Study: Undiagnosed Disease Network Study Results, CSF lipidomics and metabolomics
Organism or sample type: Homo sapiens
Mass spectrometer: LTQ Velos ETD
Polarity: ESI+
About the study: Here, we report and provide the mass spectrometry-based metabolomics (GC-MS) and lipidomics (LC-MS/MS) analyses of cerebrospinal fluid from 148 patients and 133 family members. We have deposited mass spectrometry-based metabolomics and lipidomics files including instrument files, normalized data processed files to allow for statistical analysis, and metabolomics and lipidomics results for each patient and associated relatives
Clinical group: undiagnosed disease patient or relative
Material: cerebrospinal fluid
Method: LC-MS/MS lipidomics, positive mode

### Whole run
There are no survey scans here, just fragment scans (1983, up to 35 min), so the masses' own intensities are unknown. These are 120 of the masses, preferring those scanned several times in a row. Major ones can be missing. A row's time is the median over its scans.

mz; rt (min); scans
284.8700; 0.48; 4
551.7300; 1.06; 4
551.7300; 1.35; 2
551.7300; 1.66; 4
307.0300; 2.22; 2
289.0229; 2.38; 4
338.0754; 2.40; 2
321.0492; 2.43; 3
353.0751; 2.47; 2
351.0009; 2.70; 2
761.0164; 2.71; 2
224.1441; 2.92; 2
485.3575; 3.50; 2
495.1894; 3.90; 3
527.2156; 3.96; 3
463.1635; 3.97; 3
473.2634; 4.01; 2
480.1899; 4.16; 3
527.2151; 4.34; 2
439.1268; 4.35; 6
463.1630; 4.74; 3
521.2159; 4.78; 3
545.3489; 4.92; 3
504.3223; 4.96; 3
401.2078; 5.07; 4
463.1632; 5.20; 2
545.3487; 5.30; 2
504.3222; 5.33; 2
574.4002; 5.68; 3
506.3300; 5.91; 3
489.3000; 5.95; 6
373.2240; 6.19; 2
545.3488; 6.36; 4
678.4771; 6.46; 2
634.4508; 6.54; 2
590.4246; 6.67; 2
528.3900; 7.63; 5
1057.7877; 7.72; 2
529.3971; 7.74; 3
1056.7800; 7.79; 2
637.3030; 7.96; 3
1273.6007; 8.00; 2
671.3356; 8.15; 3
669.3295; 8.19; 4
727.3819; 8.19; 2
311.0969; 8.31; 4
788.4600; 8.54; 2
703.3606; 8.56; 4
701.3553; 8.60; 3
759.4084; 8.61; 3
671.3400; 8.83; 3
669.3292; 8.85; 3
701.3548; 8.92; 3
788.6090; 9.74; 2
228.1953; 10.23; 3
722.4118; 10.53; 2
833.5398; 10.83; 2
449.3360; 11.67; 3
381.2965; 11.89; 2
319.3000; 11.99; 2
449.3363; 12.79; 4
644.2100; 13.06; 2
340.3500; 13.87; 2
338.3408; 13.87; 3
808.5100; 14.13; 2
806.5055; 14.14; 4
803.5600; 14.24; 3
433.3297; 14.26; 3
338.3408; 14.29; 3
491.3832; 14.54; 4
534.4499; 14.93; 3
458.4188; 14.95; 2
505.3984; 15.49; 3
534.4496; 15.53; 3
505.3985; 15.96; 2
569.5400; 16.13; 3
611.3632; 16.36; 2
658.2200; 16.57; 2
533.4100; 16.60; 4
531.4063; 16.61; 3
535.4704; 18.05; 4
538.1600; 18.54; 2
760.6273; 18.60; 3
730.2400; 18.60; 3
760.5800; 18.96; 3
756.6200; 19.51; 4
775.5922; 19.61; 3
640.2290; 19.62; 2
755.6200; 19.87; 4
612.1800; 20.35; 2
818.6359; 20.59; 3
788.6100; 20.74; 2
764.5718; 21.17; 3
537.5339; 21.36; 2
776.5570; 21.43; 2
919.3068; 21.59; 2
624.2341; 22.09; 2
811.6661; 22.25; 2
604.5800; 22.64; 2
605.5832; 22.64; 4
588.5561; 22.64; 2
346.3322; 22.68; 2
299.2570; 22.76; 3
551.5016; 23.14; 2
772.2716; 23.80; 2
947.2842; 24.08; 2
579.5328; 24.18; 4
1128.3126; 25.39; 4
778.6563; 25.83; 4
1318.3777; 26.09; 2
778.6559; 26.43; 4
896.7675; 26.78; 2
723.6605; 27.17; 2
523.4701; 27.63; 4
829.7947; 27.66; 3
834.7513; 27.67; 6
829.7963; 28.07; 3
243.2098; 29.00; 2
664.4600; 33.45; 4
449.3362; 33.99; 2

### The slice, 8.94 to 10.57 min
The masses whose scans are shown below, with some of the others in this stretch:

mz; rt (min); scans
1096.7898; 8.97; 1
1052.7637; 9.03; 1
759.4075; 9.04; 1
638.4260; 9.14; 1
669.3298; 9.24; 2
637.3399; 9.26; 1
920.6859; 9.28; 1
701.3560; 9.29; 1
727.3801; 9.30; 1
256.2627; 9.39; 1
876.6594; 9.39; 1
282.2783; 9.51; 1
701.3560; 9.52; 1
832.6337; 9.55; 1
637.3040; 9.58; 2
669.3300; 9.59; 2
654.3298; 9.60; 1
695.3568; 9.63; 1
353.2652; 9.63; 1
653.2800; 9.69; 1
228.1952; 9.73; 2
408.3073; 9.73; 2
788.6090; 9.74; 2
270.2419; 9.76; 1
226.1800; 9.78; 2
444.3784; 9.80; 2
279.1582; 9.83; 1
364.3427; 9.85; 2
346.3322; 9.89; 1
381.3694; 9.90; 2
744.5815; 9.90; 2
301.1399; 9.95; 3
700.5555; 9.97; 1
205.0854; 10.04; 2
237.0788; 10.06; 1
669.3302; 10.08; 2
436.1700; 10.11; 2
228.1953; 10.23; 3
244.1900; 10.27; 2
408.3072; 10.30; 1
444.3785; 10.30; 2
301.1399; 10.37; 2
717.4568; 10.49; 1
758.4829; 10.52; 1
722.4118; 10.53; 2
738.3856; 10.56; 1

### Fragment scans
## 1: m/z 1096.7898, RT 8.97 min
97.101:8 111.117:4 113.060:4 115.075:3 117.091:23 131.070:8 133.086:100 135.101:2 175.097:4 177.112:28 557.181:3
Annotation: Likely formula C54H110O20 ([M+NH4]+, ion C54H114NO20+). Estimated probability 0.78.
Annotated peaks: m/z 177.112 C8H17O4+; m/z 175.097 C8H15O4+; m/z 133.086 C6H13O3+; m/z 131.070 C6H11O3+; m/z 117.091 C6H13O2+; m/z 113.060 C6H9O2+; m/z 97.101 C7H13+
Structure candidates for C54H110O20 [M+NH4]+, most likely first: CCCCCCCCCCCCCCCCOCCOCCOCCOCCOCCOCCOCCOCCOCCOCCOCCOCCOCCOCCOCCOCCOCCOCCOCCO: 0.45; not listed: 0.55

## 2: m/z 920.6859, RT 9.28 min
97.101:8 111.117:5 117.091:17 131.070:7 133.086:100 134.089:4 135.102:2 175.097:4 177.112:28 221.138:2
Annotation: Likely formula C46H94O16 ([M+NH4]+, ion C46H98NO16+). Estimated probability 0.81.
Annotated peaks: m/z 177.112 C8H17O4+; m/z 175.097 C8H15O4+; m/z 133.086 C6H13O3+; m/z 131.070 C6H11O3+; m/z 117.091 C6H13O2+; m/z 111.117 C8H15+; m/z 97.101 C7H13+
Structure candidates for C46H94O16 [M+NH4]+, most likely first: CCCCCCCCCCCCCCCCOCCOCCOCCOCCOCCOCCOCCOCCOCCOCCOCCOCCOCCOCCOCCO: 0.45; not listed: 0.55

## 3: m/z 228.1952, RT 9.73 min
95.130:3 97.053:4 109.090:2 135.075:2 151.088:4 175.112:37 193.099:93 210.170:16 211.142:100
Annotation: Ion formula C13H26NO2+; adduct and structure open. A better scan would help confirm this. Some main peaks are unassigned, so the spectrum may be mixed.

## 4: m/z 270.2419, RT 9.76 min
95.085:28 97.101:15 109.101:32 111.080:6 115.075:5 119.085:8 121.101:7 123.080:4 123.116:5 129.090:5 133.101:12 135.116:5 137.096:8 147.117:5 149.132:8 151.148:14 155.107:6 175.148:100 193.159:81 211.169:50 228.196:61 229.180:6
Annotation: Ion formula C16H32NO2+; adduct and structure open. Estimated probability 0.99.
Annotated peaks: m/z 228.196 C13H26NO2+ loss of C3H6; m/z 211.169 C13H23O2+ loss of C3H9N; m/z 193.159 C13H21O+; m/z 175.148 C13H19+; m/z 155.107 C9H15O2+ loss of C7H17N; m/z 151.148 C11H19+ loss of C5H13NO2; m/z 147.117 C11H15+; m/z 137.096 C9H13O+; m/z 135.116 C10H15+; m/z 133.101 C10H13+; m/z 129.090 C7H13O2+ loss of C9H19N; m/z 123.116 C9H15+ loss of C7H17NO2; m/z 121.101 C9H13+; m/z 119.085 C9H11+; m/z 115.075 C6H11O2+ loss of C10H21N; m/z 111.080 C7H11O+ loss of C9H21NO; m/z 109.101 C8H13+ loss of C8H19NO2; m/z 97.101 C7H13+ loss of C9H19NO2; m/z 95.085 C7H11+ loss of C9H21NO2

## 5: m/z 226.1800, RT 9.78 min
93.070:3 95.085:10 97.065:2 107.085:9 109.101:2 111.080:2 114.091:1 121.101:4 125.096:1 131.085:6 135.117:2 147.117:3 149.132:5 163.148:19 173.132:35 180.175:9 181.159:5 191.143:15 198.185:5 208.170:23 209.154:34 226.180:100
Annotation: Ion formula C13H24NO2+; adduct and structure open. Estimated probability 1.00.
Annotated peaks: m/z 226.180 precursor; m/z 209.154 C13H21O2+ loss of NH3; m/z 208.170 C13H22NO+ loss of H2O; m/z 198.185 C12H24NO+ loss of CO; m/z 191.143 C13H19O+ loss of H2O + NH3; m/z 181.159 C12H21O+ loss of CH3NO; m/z 180.175 C12H22N+ loss of CH2O2; m/z 173.132 C13H17+ loss of 2 H2O + NH3; m/z 163.148 C12H19+ loss of CH5NO2; m/z 149.132 C11H17+ loss of C2H7NO2; m/z 147.117 C11H15+; m/z 135.117 C10H15+ loss of C3H9NO2; m/z 131.085 C10H11+; m/z 125.096 C8H13O+ loss of C5H11NO; m/z 121.101 C9H13+ loss of C4H11NO2; m/z 111.080 C7H11O+ loss of C6H13NO; m/z 109.101 C8H13+ loss of C5H11NO2; m/z 107.085 C8H11+ loss of C5H13NO2; m/z 97.065 C6H9O+ loss of C7H15NO; m/z 95.085 C7H11+ loss of C6H13NO2; m/z 93.070 C7H9+ loss of C6H15NO2

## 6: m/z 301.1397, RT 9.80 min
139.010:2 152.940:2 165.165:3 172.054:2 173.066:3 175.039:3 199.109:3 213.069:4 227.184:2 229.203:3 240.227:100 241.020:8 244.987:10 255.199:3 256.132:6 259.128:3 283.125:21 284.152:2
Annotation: Ion formula probably C16H22NaO4+. This ion alone may not settle the call.

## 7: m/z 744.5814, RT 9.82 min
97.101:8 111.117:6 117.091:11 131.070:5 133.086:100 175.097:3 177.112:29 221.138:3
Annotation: Tentatively CCCCCCCCCCCCCCCCOCCOCCOCCOCCOCCOCCOCCOCCOCCOCCOCCO or a related isomer (C38H78O12, [M+NH4]+). Estimated probability 0.62.
Annotated peaks: m/z 177.112 C8H17O4+; m/z 133.086 C6H13O3+; m/z 131.070 C6H11O3+; m/z 117.091 C6H13O2+; m/z 111.117 C8H15+; m/z 97.101 C7H13+

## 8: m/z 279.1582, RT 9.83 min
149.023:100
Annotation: Likely formula C16H22O4 ([M+H]+, ion C16H23O4+). Estimated probability 0.78.
Annotated peaks: m/z 149.023 C8H5O3+ loss of C8H18O
Structure candidates for C16H22O4 [M+H]+, most likely first: Dibutyl phthalate, CCCCOC(=O)c1ccccc1C(=O)OCCCC: 0.30; Diisobutyl phthalate, CC(C)COC(=O)c1ccccc1C(=O)OCC(C)C: 0.06; Octyl hydrogen phthalate, CCCCCCCCOC(=O)c1ccccc1C(=O)O: 0.05; not listed: 0.59

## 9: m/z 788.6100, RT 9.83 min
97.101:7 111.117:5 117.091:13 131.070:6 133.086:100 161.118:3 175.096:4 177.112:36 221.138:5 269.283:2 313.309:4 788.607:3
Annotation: Tentatively CCCCCCCCCCCCCCCCOCCOCCOCCOCCOCCOCCOCCOCCOCCOCCOCCOCCO or a related isomer (C40H82O13, [M+NH4]+). Estimated probability 0.58.
Annotated peaks: m/z 788.607 precursor; m/z 221.138 C10H21O5+; m/z 177.112 C8H17O4+; m/z 133.086 C6H13O3+; m/z 131.070 C6H11O3+; m/z 117.091 C6H13O2+; m/z 111.117 C8H15+; m/z 97.101 C7H13+

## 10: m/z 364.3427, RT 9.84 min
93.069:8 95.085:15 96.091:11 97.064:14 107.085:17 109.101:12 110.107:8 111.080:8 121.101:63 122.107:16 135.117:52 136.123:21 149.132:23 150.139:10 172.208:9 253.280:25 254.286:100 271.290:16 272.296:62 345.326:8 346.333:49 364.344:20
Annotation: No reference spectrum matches. No formula scored well. Losses from the precursor: H2O to 346.333. By mass alone: 149.132 C11H17+, 135.117 C10H15+, 121.101 C9H13+, 111.080 C7H11O+, 109.101 C8H13+, 107.085 C8H11+, 97.064 C6H9O+, 95.085 C7H11+, 93.069 C7H9+.

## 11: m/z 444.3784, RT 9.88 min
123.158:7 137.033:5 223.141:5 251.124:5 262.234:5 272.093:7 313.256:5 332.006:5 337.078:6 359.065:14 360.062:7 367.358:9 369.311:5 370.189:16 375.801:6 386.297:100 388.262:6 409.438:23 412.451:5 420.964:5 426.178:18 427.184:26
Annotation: Ion formula probably C24H50N3O4+. A better scan would help confirm this. Some main peaks are unassigned, so the spectrum may be mixed.

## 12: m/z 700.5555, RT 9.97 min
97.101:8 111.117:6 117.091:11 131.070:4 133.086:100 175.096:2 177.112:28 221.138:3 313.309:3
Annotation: Likely formula C36H74O11 ([M+NH4]+, ion C36H78NO11+). Estimated probability 0.99.
Annotated peaks: m/z 177.112 C8H17O4+; m/z 133.086 C6H13O3+; m/z 131.070 C6H11O3+; m/z 117.091 C6H13O2+; m/z 111.117 C8H15+; m/z 97.101 C7H13+
Structure candidates for C36H74O11 [M+NH4]+, most likely first: CCCCCCCCCCCCCCCCOCCOCCOCCOCCOCCOCCOCCOCCOCCOCCO: 0.50; not listed: 0.50

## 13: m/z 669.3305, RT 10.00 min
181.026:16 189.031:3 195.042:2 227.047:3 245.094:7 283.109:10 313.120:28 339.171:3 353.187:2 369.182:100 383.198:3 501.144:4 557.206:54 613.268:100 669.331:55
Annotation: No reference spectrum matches. Tentative formulas, best first: C34H55O9P2+, score 0.08. Losses from the precursor: C4H8 to 613.268.

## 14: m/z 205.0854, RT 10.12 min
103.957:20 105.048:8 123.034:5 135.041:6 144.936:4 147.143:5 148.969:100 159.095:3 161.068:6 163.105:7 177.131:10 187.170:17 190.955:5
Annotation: Ion formula probably C12H13O3+. A better scan would help confirm this. Some main peaks are unassigned, so the spectrum may be mixed.

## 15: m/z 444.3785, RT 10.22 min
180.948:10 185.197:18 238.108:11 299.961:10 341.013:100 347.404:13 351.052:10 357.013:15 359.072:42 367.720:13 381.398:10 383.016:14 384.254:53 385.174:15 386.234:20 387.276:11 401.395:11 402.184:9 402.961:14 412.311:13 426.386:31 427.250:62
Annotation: Likely siloxane background ion. A better scan would help confirm this. Estimated probability 0.93.

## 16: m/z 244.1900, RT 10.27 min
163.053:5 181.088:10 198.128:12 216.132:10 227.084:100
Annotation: Ion formula probably C13H26NO3+. Some main peaks are unassigned, so the spectrum may be mixed.

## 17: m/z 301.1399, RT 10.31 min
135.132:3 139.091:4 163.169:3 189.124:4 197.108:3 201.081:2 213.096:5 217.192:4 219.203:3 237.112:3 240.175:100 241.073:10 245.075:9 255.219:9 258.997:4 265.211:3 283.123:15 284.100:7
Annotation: Ion formula probably C16H22NaO4+. This ion alone may not settle the call.

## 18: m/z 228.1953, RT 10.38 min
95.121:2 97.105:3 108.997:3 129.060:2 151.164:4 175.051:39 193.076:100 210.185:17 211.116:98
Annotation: Ion formula probably C13H26NO2+. Some main peaks are unassigned, so the spectrum may be mixed.

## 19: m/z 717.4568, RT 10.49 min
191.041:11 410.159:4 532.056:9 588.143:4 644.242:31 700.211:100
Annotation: Ion formula probably C42H61N4O6+. A better scan would help confirm this. Some main peaks are unassigned, so the spectrum may be mixed.

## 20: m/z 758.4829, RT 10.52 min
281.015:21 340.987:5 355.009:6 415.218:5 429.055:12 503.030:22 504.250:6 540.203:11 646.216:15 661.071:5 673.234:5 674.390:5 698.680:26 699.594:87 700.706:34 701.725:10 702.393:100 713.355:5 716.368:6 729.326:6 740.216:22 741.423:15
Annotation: Ion formula probably C44H64N5O6+. This ion alone may not settle the call. Some main peaks are unassigned, so the spectrum may be mixed.

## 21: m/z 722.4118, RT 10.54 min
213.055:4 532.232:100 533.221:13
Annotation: [M+Na]+ of C42H57N3O6; best candidate, uncertain: Antioxidant TH-1790, Cc1cc(C(C)(C)C)c(O)c(C)c1Cn1c(=O)n(Cc2c(C)cc(C(C)(C)C)c(O)c2C)c(=O)n(Cc2c(C)cc(C(C)(C)C)c(O)c2C)c1=O. A better scan would help confirm this. Estimated probability 0.53.
Structure candidates for C42H57N3O6 [M+Na]+, most likely first: Antioxidant TH-1790, Cc1cc(C(C)(C)C)c(O)c(C)c1Cn1c(=O)n(Cc2c(C)cc(C(C)(C)C)c(O)c2C)c(=O)n(Cc2c(C)cc(C(C)(C)C)c(O)c2C)c1=O: 0.53; CCc1cc(Cn2c(=O)n(Cc3cc(CC)c(O)c(C(C)(C)C)c3)c(=O)n(Cc3cc(CC)c(O)c(C(C)(C)C)c3)c2=O)cc(C(C)(C)C)c1O: 0.03; CC(C)c1cc(Cn2c(=O)n(Cc3cc(C(C)C)c(O)c(C(C)C)c3)c(=O)n(Cc3cc(C(C)C)c(O)c(C(C)C)c3)c2=O)cc(C(C)C)c1O: 0.03; not listed: 0.41

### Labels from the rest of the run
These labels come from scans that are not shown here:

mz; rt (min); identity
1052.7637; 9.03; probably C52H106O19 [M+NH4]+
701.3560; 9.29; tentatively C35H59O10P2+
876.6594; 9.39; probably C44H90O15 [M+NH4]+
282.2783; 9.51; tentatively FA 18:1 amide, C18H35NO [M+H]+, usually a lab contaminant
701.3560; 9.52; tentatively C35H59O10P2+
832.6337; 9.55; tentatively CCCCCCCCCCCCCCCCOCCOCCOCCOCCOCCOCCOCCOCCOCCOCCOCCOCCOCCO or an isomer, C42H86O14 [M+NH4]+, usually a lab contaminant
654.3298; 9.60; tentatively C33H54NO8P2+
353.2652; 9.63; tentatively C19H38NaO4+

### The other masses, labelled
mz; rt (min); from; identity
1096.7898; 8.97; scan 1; probably C54H110O20 [M+NH4]+
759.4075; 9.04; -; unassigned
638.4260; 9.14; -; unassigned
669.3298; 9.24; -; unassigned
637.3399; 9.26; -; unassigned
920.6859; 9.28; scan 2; probably C46H94O16 [M+NH4]+
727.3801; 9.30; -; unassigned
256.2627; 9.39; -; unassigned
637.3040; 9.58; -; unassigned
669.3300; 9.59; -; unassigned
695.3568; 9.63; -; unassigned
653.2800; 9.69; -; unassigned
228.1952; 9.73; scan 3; probably C13H26NO2+ (the spectrum may be mixed)
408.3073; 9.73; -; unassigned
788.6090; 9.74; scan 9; tentatively CCCCCCCCCCCCCCCCOCCOCCOCCOCCOCCOCCOCCOCCOCCOCCOCCOCCO or an isomer, C40H82O13 [M+NH4]+, usually a lab contaminant
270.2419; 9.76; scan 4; C16H32NO2+
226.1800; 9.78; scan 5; C13H24NO2+
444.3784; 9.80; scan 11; tentatively C24H50N3O4+ (the spectrum may be mixed)
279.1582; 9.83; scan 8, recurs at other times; probably C16H22O4 [M+H]+ (perhaps background, or a peak's tail)
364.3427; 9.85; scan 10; unassigned
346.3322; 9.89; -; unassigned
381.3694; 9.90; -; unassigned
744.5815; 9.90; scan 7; tentatively CCCCCCCCCCCCCCCCOCCOCCOCCOCCOCCOCCOCCOCCOCCOCCOCCO or an isomer, C38H78O12 [M+NH4]+, usually a lab contaminant
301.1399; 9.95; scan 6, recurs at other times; tentatively C16H22NaO4+ (perhaps background, or a peak's tail)
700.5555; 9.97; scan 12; probably C36H74O11 [M+NH4]+
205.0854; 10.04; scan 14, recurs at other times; tentatively C12H13O3+ (the spectrum may be mixed) (perhaps background, or a peak's tail)
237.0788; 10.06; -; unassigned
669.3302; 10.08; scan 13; unassigned
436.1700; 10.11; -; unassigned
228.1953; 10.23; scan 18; tentatively C13H26NO2+ (the spectrum may be mixed)
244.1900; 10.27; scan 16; tentatively C13H26NO3+ (the spectrum may be mixed)
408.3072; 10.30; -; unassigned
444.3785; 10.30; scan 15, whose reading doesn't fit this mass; unassigned
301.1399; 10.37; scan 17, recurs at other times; tentatively C16H22NaO4+ (perhaps background, or a peak's tail)
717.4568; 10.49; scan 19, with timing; probably [M+NH4]+ of the molecule that gives 722.4118 (tentatively Antioxidant TH-1790), usually a lab contaminant
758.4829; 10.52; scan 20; tentatively C44H64N5O6+ (the spectrum may be mixed)
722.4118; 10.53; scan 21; tentatively Antioxidant TH-1790, C42H57N3O6 [M+Na]+, usually a lab contaminant
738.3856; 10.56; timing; probably [M+K]+ of the molecule that gives 722.4118 (tentatively Antioxidant TH-1790), usually a lab contaminant

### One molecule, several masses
- At 10.53 min, 3 masses probably come from one molecule, tentatively Antioxidant TH-1790 (C42H57N3O6), usually a lab contaminant: 722.4118 [M+Na]+, 717.4568 [M+NH4]+ and 738.3856 [M+K]+.